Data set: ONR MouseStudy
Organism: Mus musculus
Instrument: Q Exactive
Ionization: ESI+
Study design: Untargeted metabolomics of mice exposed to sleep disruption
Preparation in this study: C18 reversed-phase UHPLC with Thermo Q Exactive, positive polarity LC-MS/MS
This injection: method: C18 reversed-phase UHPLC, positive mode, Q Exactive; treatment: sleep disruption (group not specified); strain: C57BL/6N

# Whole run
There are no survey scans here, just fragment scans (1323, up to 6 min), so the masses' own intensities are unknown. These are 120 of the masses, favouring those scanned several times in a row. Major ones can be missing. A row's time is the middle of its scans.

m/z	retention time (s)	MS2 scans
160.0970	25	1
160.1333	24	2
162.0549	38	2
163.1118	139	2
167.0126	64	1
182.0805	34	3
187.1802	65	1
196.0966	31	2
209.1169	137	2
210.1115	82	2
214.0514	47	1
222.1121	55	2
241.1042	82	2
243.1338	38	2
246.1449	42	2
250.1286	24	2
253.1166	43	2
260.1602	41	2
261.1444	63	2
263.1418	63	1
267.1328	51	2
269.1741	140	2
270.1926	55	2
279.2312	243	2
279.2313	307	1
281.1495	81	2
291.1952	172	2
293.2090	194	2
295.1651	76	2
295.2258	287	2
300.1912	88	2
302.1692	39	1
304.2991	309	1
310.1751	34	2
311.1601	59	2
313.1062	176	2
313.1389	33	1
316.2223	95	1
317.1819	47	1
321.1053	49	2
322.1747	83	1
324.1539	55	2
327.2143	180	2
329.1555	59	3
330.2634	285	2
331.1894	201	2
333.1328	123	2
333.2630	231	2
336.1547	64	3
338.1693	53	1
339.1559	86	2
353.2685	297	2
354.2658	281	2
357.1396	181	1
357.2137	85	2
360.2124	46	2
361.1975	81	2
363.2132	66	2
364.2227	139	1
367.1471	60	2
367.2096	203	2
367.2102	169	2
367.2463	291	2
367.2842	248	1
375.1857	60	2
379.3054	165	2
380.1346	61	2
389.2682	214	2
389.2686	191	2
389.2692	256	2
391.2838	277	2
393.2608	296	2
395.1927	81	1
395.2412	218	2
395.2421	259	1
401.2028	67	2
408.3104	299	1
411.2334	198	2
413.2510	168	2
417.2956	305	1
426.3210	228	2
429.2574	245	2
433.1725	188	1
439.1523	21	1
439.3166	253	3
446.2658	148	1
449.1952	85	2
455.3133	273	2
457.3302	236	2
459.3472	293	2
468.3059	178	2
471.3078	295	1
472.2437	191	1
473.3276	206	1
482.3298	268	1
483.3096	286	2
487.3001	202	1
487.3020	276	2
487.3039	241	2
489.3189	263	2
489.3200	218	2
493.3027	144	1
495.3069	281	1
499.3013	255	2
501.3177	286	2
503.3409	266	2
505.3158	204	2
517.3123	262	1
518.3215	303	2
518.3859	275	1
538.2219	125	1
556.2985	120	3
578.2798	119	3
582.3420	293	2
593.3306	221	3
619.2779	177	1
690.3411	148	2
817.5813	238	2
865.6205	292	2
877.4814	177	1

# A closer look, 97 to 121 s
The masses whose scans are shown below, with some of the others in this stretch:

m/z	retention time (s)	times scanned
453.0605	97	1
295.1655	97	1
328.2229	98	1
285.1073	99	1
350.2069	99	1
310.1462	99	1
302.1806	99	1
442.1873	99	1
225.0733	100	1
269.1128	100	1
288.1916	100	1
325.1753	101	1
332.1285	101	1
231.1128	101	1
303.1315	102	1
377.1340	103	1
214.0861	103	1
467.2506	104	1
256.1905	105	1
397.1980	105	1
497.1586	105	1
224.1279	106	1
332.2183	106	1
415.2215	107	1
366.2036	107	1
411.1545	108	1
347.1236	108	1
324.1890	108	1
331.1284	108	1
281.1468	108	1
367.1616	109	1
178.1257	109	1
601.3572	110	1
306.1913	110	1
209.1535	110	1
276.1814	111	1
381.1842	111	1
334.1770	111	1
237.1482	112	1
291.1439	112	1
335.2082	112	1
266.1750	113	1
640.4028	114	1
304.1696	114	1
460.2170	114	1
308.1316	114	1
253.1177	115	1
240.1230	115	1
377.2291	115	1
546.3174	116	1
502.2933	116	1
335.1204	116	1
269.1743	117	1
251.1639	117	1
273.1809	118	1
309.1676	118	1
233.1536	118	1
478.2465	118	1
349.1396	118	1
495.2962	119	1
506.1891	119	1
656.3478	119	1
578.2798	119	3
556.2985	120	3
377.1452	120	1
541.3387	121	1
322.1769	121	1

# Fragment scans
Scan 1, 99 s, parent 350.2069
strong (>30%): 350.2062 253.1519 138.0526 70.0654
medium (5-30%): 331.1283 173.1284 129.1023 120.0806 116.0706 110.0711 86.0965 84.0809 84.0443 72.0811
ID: Ion C16H29N3NaO4+, likely [M+Na]+ of C16H29N3O4; structure open. Confidence 0.92.
Peak formulas, by exact mass: 350.2062: precursor | 253.1519: C11H22N2NaO3+ (loss of C5H7NO) | 173.1284: C8H17N2O2+ | 138.0526: C5H9NNaO2+ | 129.1023: C6H13N2O+ | 120.0806: C8H10N+ | 116.0706: C5H10NO2+ | 110.0711: C5H8N3+ | 86.0965: C5H12N+ | 84.0809: C5H10N+ | 84.0443: C4H6NO+ | 72.0811: C4H10N+ | 70.0654: C4H8N+

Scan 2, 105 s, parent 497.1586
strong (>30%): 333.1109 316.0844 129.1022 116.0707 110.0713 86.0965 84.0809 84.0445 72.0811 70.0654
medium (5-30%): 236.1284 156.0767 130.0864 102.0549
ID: By mass alone: 116.0707 C5H10NO2+, 102.0549 C4H8NO2+, 86.0965 C5H12N+, 84.0809 C5H10N+, 84.0445 C4H6NO+, 72.0811 C4H10N+, 70.0654 C4H8N+. Commonly read as 86.0965 (leucine or isoleucine immonium), 84.0809 (lysine or pipecolate immonium), 84.0445 (glutamate or glutamine fragment), though other structures fit.

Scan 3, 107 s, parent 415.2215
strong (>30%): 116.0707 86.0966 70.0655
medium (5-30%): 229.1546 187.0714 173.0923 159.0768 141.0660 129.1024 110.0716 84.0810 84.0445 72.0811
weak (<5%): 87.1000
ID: Ion C18H31N4O7+, likely [M+H]+ of C18H30N4O7; structure open. Confidence 0.97.
Peak formulas, by exact mass: 229.1546: C11H21N2O3+ | 187.0714: C7H11N2O4+ | 173.0923: C7H13N2O3+ | 159.0768: C6H11N2O3+ | 141.0660: C6H9N2O2+ | 129.1024: C6H13N2O+ | 116.0707: C5H10NO2+ | 110.0716: C5H8N3+ | 86.0966: C5H12N+ | 84.0810: C5H10N+ | 84.0445: C4H6NO+ | 72.0811: C4H10N+ | 70.0655: C4H8N+

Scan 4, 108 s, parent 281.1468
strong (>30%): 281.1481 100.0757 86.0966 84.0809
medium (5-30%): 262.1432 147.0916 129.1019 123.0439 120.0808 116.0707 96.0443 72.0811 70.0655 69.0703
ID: By mass alone: 116.0707 C5H10NO2+, 86.0966 C5H12N+, 84.0809 C5H10N+, 72.0811 C4H10N+, 70.0655 C4H8N+, 69.0703 C5H9+. Commonly read as 86.0966 (leucine or isoleucine immonium), 84.0809 (lysine or pipecolate immonium), 70.0655 (proline immonium), though other structures fit. Ranked ion formulas (unconfirmed): C12H22N2NaO4+ 0.09.

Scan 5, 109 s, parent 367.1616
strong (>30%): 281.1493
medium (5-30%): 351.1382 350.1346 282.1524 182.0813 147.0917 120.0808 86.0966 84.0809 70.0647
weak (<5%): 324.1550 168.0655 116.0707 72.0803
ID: Tentative composition C16H23N4O6+. This scan alone may not settle the call. Confidence 0.77.
Peak formulas, by exact mass: 350.1346: C16H20N3O6+ (loss of NH3) | 324.1550: C15H22N3O5+ (loss of HNCO) | 281.1493: C14H21N2O4+ (loss of C2H2N2O2) | 182.0813: C9H12NO3+ | 168.0655: C8H10NO3+ | 147.0917: C9H11N2+ | 120.0808: C8H10N+ | 116.0707: C5H10NO2+ | 86.0966: C5H12N+ | 84.0809: C5H10N+ | 72.0803: C4H10N+ | 70.0647: C4H8N+

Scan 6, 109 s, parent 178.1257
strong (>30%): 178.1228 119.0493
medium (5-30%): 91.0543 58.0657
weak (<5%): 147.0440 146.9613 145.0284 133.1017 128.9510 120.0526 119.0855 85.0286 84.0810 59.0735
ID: By mass alone: 58.0657 C3H8N+.

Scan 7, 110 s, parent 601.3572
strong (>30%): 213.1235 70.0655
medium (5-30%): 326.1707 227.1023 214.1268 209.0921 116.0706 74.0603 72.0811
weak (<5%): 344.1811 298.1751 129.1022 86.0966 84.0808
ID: Tentative composition C27H49N6O9+. Confidence 0.88.
Peak formulas, by exact mass: 326.1707: C15H24N3O5+ | 213.1235: C10H17N2O3+ | 209.0921: C10H13N2O3+ | 116.0706: C5H10NO2+ | 86.0966: C5H12N+ | 74.0603: C3H8NO+ | 72.0811: C4H10N+ | 70.0655: C4H8N+

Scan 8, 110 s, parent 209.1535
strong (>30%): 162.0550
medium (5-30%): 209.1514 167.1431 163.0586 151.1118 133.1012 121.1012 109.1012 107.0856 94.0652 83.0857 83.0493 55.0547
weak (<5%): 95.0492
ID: Ion C13H21O2+, likely [M+H]+ of C13H20O2; structure open.

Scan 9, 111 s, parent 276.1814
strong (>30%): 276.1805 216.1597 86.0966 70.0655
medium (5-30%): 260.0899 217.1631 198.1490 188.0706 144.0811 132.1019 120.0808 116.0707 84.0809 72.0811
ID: Ion C13H26NO5+, likely [M+H]+ of C13H25NO5; structure open. Confidence 0.84.
Peak formulas, by exact mass: 276.1805: precursor | 216.1597: C11H22NO3+ (loss of C2H4O2) | 198.1490: C11H20NO2+ (loss of C2H6O3) | 144.0811: C10H10N+ | 132.1019: C6H14NO2+ | 120.0808: C8H10N+ | 116.0707: C5H10NO2+ | 86.0966: C5H12N+ | 84.0809: C5H10N+ | 72.0811: C4H10N+ | 70.0655: C4H8N+

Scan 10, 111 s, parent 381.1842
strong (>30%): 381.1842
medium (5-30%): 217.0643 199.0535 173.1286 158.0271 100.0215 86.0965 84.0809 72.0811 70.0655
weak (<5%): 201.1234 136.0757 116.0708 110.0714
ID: By mass alone: 116.0708 C5H10NO2+, 86.0965 C5H12N+, 84.0809 C5H10N+, 72.0811 C4H10N+, 70.0655 C4H8N+. Commonly read as 86.0965 (leucine or isoleucine immonium), 84.0809 (lysine or pipecolate immonium), 70.0655 (proline immonium), though other structures fit. Ranked ion formulas (unconfirmed): C19H29N2O4S+ 0.24.

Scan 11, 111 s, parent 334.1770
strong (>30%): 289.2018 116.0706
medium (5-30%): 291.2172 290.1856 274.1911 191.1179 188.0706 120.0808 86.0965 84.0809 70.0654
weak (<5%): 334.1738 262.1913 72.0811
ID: Tentative composition C14H28N3O4S+. This scan alone may not settle the call.

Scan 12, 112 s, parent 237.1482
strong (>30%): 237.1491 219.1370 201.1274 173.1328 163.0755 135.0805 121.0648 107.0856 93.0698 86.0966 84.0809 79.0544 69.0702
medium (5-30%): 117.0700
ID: Losses from the precursor: H2O to 219.1370, 2 H2O to 201.1274, CH2O2 + H2O to 173.1328. By mass alone: 173.1328 C13H17+, 117.0700 C9H9+, 107.0856 C8H11+, 93.0698 C7H9+, 86.0966 C5H12N+, 84.0809 C5H10N+, 79.0544 C6H7+, 69.0702 C5H9+. Commonly read as 86.0966 (leucine or isoleucine immonium), 84.0809 (lysine or pipecolate immonium), though other structures fit.

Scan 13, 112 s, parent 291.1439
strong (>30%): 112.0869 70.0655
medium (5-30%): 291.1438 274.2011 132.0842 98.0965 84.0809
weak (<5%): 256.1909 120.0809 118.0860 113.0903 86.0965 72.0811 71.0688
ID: By mass alone: 98.0965 C6H12N+, 84.0809 C5H10N+, 70.0655 C4H8N+. Commonly read as 70.0655 (proline immonium), though other structures fit.

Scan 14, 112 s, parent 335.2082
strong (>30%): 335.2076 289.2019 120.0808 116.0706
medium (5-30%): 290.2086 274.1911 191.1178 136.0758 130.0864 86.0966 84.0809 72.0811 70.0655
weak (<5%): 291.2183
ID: Tentative composition C17H27N4O3+. This scan alone may not settle the call. Confidence 0.78.
Peak formulas, by exact mass: 335.2076: precursor | 291.2183: C16H27N4O+ (loss of CO2) | 290.2086: C16H26N4O+• | 289.2019: C16H25N4O+ (loss of CH2O2) | 274.1911: C16H24N3O+ (loss of CH3NO2) | 191.1178: C11H15N2O+ | 136.0758: C8H10NO+ | 130.0864: C6H12NO2+ | 120.0808: C8H10N+ | 116.0706: C5H10NO2+ | 86.0966: C5H12N+ | 84.0809: C5H10N+ | 72.0811: C4H10N+ | 70.0655: C4H8N+

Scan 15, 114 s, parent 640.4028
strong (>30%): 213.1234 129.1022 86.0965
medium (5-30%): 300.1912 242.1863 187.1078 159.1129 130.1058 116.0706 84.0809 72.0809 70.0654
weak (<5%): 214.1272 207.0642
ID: Ion C30H54N7O8+, likely [M+H]+ of C30H53N7O8; structure open. Confidence 0.99. Class: Polypeptides.
Structure candidates for C30H53N7O8 [M+H]+, most likely first: 0.14 CCC(C)C(NC(=O)C(NC(=O)C(N)CO)C(C)C)C(=O)NC(CCCCN)C(=O)N1CCCC1C(=O)N1CCCC1C(=O)O (in silico) | 0.86 not listed
Peak formulas, by exact mass: 242.1863: C12H24N3O2+ | 213.1234: C10H17N2O3+ | 187.1078: C8H15N2O3+ | 159.1129: C7H15N2O2+ | 129.1022: C6H13N2O+ | 116.0706: C5H10NO2+ | 86.0965: C5H12N+ | 84.0809: C5H10N+ | 72.0809: C4H10N+ | 70.0654: C4H8N+

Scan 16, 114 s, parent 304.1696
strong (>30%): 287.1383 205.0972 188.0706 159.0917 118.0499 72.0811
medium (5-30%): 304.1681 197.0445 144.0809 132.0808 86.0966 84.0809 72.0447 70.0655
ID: By mass alone: 144.0809 C10H10N+, 132.0808 C9H10N+, 118.0499 C4H8NO3+, 86.0966 C5H12N+, 84.0809 C5H10N+, 72.0811 C4H10N+, 72.0447 C3H6NO+, 70.0655 C4H8N+. Commonly read as 86.0966 (leucine or isoleucine immonium), 84.0809 (lysine or pipecolate immonium), 70.0655 (proline immonium), though other structures fit.

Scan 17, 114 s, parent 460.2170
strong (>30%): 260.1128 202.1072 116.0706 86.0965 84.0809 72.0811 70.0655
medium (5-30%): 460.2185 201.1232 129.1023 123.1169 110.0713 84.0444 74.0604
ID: Tentative composition C25H31N3NaO4+. This scan alone may not settle the call. Confidence 0.74.
Structure candidates for C25H31N3O4 [M+Na]+, most likely first: 0.09 Dicoumaroyl Spermidine, O=C(C=Cc1ccc(O)cc1)NCCCCNCCCNC(=O)C=Cc1ccc(O)cc1 | 0.08 O=C1CC(c2ccc(O)cc2)NCCCN(C(=O)C=Cc2ccc(O)cc2)CCCCN1 | 0.05 Lunarine, O=C1CCC23C=CC(=O)NCCCCNCCCNC(=O)C=Cc4ccc(c2c4)OC3C1 | 0.78 not listed
Peak formulas, by exact mass: 460.2185: precursor | 260.1128: C12H17N2NaO3+• | 202.1072: C9H16NO4+ | 201.1232: C9H17N2O3+ | 129.1023: C6H13N2O+ | 123.1169: C9H15+ | 116.0706: C5H10NO2+ | 110.0713: C5H8N3+ | 86.0965: C5H12N+ | 84.0809: C5H10N+ | 84.0444: C4H6NO+ | 74.0604: C3H8NO+ | 72.0811: C4H10N+ | 70.0655: C4H8N+

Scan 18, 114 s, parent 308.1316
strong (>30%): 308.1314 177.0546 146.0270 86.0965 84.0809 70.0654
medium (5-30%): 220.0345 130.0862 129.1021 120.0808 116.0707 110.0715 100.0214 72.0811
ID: Ranked ion formulas (unconfirmed): C16H22NO3S+ 0.89. If right, neutral C16H21NO3S, [M+H]+. If C16H22NO3S+: assigned product ions: 177.0546 C10H9O3+, 146.0270 C5H8NO2S+, 130.0862 C6H12NO2+, 120.0808 C8H10N+, 116.0707 C5H10NO2+, 100.0214 C4H6NS+, 86.0965 C5H12N+, 84.0809 C5H10N+, 72.0811 C4H10N+, 70.0654 C4H8N+.

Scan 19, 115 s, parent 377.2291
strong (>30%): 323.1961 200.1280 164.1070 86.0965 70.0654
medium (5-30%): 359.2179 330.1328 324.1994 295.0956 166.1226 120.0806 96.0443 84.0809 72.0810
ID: Ion C17H33N2O7+, likely [M+H]+ of C17H32N2O7; structure open. Confidence 0.88.
Peak formulas, by exact mass: 359.2179: C17H31N2O6+ (loss of H2O) | 323.1961: C17H27N2O4+ (loss of 3 H2O) | 200.1280: C10H18NO3+ | 166.1226: C10H16NO+ | 164.1070: C10H14NO+ | 120.0806: C8H10N+ | 96.0443: C5H6NO+ | 86.0965: C5H12N+ | 84.0809: C5H10N+ | 72.0810: C4H10N+ | 70.0654: C4H8N+

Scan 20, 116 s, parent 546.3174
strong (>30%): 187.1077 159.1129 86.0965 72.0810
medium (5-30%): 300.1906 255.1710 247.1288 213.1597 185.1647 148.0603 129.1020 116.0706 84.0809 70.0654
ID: Ion C24H44N5O9+, likely [M+H]+ of C24H43N5O9; structure open. Confidence 0.93. Class: Carboxylic acids and derivatives.
Peak formulas, by exact mass: 300.1906: C14H26N3O4+ | 255.1710: C13H23N2O3+ | 247.1288: C10H19N2O5+ | 213.1597: C11H21N2O2+ | 187.1077: C8H15N2O3+ | 185.1647: C10H21N2O+ | 159.1129: C7H15N2O2+ | 148.0603: C5H10NO4+ | 129.1020: C6H13N2O+ | 116.0706: C5H10NO2+ | 86.0965: C5H12N+ | 84.0809: C5H10N+ | 72.0810: C4H10N+ | 70.0654: C4H8N+

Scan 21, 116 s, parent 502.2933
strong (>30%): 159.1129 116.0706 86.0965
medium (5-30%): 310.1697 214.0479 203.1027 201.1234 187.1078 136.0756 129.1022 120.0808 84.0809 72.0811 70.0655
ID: By mass alone: 120.0808 C8H10N+, 116.0706 C5H10NO2+, 86.0965 C5H12N+, 84.0809 C5H10N+, 72.0811 C4H10N+, 70.0655 C4H8N+. Commonly read as 86.0965 (leucine or isoleucine immonium), 84.0809 (lysine or pipecolate immonium), 70.0655 (proline immonium), though other structures fit. Ranked ion formulas (unconfirmed): C24H44N3O6S+ 0.10.

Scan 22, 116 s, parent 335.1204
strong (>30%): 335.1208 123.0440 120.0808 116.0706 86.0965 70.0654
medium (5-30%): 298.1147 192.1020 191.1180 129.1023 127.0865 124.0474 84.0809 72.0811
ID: Composition C14H20N2NaO6+; not identified further. Confidence 0.96. Class: Carboxylic acids and derivatives. Another ion of the same compound would help confirm this.
Peak formulas, by exact mass: 335.1208: precursor | 192.1020: C11H14NO2+ | 191.1180: C11H15N2O+ | 129.1023: C6H13N2O+ | 127.0865: C6H11N2O+ | 123.0440: C7H7O2+ | 120.0808: C8H10N+ | 116.0706: C5H10NO2+ | 86.0965: C5H12N+ | 84.0809: C5H10N+ | 72.0811: C4H10N+ | 70.0654: C4H8N+

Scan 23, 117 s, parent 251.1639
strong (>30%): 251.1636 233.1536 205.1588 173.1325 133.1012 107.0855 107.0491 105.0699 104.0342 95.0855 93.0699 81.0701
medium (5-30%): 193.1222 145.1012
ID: Losses from the precursor: H2O to 233.1536, CH2O2 to 205.1588. By mass alone: 173.1325 C13H17+, 145.1012 C11H13+, 107.0855 C8H11+, 105.0699 C8H9+, 95.0855 C7H11+, 93.0699 C7H9+, 81.0701 C6H9+.

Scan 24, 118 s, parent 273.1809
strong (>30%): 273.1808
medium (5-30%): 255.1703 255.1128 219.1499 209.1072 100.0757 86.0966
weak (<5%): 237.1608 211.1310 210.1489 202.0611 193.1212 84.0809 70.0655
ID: Tentative composition C13H25N2O4+. This scan alone may not settle the call. Confidence 0.76.
Peak formulas, by exact mass: 273.1808: precursor | 255.1703: C13H23N2O3+ (loss of H2O) | 237.1608: C13H21N2O2+ (loss of 2 H2O) | 219.1499: C13H19N2O+ (loss of 3 H2O) | 210.1489: C12H20NO2+ (loss of CH5NO2) | 193.1212: C12H17O2+ | 100.0757: C5H10NO+ | 86.0966: C5H12N+ | 84.0809: C5H10N+ | 70.0655: C4H8N+

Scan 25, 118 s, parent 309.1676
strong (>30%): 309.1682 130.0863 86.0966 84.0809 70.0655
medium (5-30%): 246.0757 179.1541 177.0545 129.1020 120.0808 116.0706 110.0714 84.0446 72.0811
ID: By mass alone: 120.0808 C8H10N+, 116.0706 C5H10NO2+, 86.0966 C5H12N+, 84.0809 C5H10N+, 84.0446 C4H6NO+, 72.0811 C4H10N+, 70.0655 C4H8N+. Commonly read as 120.0808 (phenylalanine immonium), 86.0966 (leucine or isoleucine immonium), 84.0809 (lysine or pipecolate immonium), though other structures fit.

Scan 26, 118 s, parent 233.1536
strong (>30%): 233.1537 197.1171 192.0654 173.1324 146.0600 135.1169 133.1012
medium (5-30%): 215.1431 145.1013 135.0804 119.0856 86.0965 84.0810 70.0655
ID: Losses from the precursor: H2O to 215.1431, C2H4O2 to 173.1324. By mass alone: 173.1324 C13H17+, 145.1013 C11H13+, 135.1169 C10H15+, 119.0856 C9H11+, 86.0965 C5H12N+, 84.0810 C5H10N+, 70.0655 C4H8N+. Commonly read as 86.0965 (leucine or isoleucine immonium), 84.0810 (lysine or pipecolate immonium), 70.0655 (proline immonium), though other structures fit.

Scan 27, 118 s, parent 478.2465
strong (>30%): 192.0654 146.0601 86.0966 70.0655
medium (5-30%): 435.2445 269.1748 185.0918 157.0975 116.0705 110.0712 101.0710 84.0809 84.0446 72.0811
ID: By mass alone: 116.0705 C5H10NO2+, 101.0710 C4H9N2O+, 86.0966 C5H12N+, 84.0809 C5H10N+, 84.0446 C4H6NO+, 72.0811 C4H10N+, 70.0655 C4H8N+. Commonly read as 86.0966 (leucine or isoleucine immonium), 84.0809 (lysine or pipecolate immonium), 84.0446 (glutamate or glutamine fragment), though other structures fit.

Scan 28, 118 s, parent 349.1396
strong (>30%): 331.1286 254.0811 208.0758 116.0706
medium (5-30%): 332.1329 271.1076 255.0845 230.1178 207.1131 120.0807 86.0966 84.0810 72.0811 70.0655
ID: Losses from the precursor: H2O to 331.1286. Ranked ion formulas (unconfirmed): C17H21N2O6+ 0.86. If right, neutral C17H20N2O6, [M+H]+. If C17H21N2O6+: fragments: 331.1286 C17H19N2O5+, 271.1076 C15H15N2O3+, 254.0811 C15H12NO3+, 230.1178 C14H16NO2+, 208.0758 C14H10NO+, 207.1131 C11H15N2O2+, 120.0807 C8H10N+, 116.0706 C5H10NO2+, 86.0966 C5H12N+, 84.0810 C5H10N+, 72.0811 C4H10N+, 70.0655 C4H8N+.

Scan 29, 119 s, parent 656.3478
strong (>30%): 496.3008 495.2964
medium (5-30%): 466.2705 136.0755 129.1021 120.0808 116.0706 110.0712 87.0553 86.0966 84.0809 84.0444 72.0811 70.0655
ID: By mass alone: 120.0808 C8H10N+, 116.0706 C5H10NO2+, 87.0553 C3H7N2O+, 86.0966 C5H12N+, 84.0809 C5H10N+, 84.0444 C4H6NO+, 72.0811 C4H10N+, 70.0655 C4H8N+. Commonly read as 84.0809 (lysine or pipecolate immonium), 70.0655 (proline immonium), though other structures fit.

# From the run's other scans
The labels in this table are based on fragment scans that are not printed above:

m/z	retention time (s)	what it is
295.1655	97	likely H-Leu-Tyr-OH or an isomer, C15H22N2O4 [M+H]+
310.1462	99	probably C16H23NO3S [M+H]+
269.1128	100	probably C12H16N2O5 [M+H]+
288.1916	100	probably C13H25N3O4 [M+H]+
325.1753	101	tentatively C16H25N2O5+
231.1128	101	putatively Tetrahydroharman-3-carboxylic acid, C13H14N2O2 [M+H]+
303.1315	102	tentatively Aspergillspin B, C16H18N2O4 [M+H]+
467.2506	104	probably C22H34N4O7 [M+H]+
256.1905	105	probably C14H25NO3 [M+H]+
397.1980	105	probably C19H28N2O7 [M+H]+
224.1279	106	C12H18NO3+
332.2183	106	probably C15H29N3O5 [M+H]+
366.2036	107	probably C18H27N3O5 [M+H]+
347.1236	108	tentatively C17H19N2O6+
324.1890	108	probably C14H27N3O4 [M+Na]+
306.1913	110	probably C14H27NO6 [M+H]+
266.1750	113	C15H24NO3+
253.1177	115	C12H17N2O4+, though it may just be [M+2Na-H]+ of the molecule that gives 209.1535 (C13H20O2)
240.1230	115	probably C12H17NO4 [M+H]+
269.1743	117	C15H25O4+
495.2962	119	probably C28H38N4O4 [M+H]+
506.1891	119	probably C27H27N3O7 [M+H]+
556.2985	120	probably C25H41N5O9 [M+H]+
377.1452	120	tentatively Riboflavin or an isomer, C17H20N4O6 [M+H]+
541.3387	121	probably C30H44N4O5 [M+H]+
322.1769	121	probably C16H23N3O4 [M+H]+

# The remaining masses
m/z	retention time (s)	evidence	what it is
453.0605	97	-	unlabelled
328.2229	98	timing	probably [M+H]+ of the molecule that gives 350.2069 (C16H29N3O4)
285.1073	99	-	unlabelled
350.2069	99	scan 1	probably C16H29N3O4 [M+Na]+
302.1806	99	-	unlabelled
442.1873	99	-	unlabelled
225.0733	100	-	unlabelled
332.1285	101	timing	probably [M+Na]+ of the molecule that gives 310.1462 (C16H23NO3S)
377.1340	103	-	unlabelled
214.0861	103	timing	probably [M+H-NH3]+ of the molecule that gives 231.1128 (putatively Tetrahydroharman-3-carboxylic acid)
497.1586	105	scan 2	unlabelled
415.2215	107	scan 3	probably C18H30N4O7 [M+H]+
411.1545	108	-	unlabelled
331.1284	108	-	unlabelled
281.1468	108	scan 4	unlabelled
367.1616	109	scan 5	tentatively C16H23N4O6+
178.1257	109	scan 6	unlabelled
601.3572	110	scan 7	tentatively C27H49N6O9+
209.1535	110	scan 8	probably C13H20O2 [M+H]+
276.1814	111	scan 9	probably C13H25NO5 [M+H]+
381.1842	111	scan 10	unlabelled
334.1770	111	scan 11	tentatively C14H28N3O4S+
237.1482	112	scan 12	unlabelled
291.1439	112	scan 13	unlabelled
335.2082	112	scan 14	tentatively C17H27N4O3+
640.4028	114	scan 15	probably C30H53N7O8 [M+H]+
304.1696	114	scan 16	unlabelled
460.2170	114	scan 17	tentatively C25H31N3NaO4+
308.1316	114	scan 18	unlabelled
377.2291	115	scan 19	probably C17H32N2O7 [M+H]+
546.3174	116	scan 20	probably C24H43N5O9 [M+H]+
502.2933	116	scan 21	unlabelled
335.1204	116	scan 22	probably C14H20N2NaO6+
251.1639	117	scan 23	unlabelled
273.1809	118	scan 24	tentatively C13H25N2O4+
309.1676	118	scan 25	unlabelled
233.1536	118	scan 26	unlabelled
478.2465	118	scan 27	unlabelled
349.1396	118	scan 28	unlabelled
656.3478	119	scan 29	unlabelled
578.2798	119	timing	probably [M+Na]+ of the molecule that gives 556.2985 (C25H41N5O9)

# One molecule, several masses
- At 99 s, 2 masses probably come from one molecule, C16H29N3O4: 350.2069 [M+Na]+ and 328.2229 [M+H]+.
- At 99 s, 2 masses probably come from one molecule, C16H23NO3S: 310.1462 [M+H]+ and 332.1285 [M+Na]+.
- At 101 s, 2 masses probably come from one molecule, putatively Tetrahydroharman-3-carboxylic acid (C13H14N2O2): 231.1128 [M+H]+ and 214.0861 [M+H-NH3]+.
- At 120 s, 2 masses probably come from one molecule, C25H41N5O9: 556.2985 [M+H]+ and 578.2798 [M+Na]+.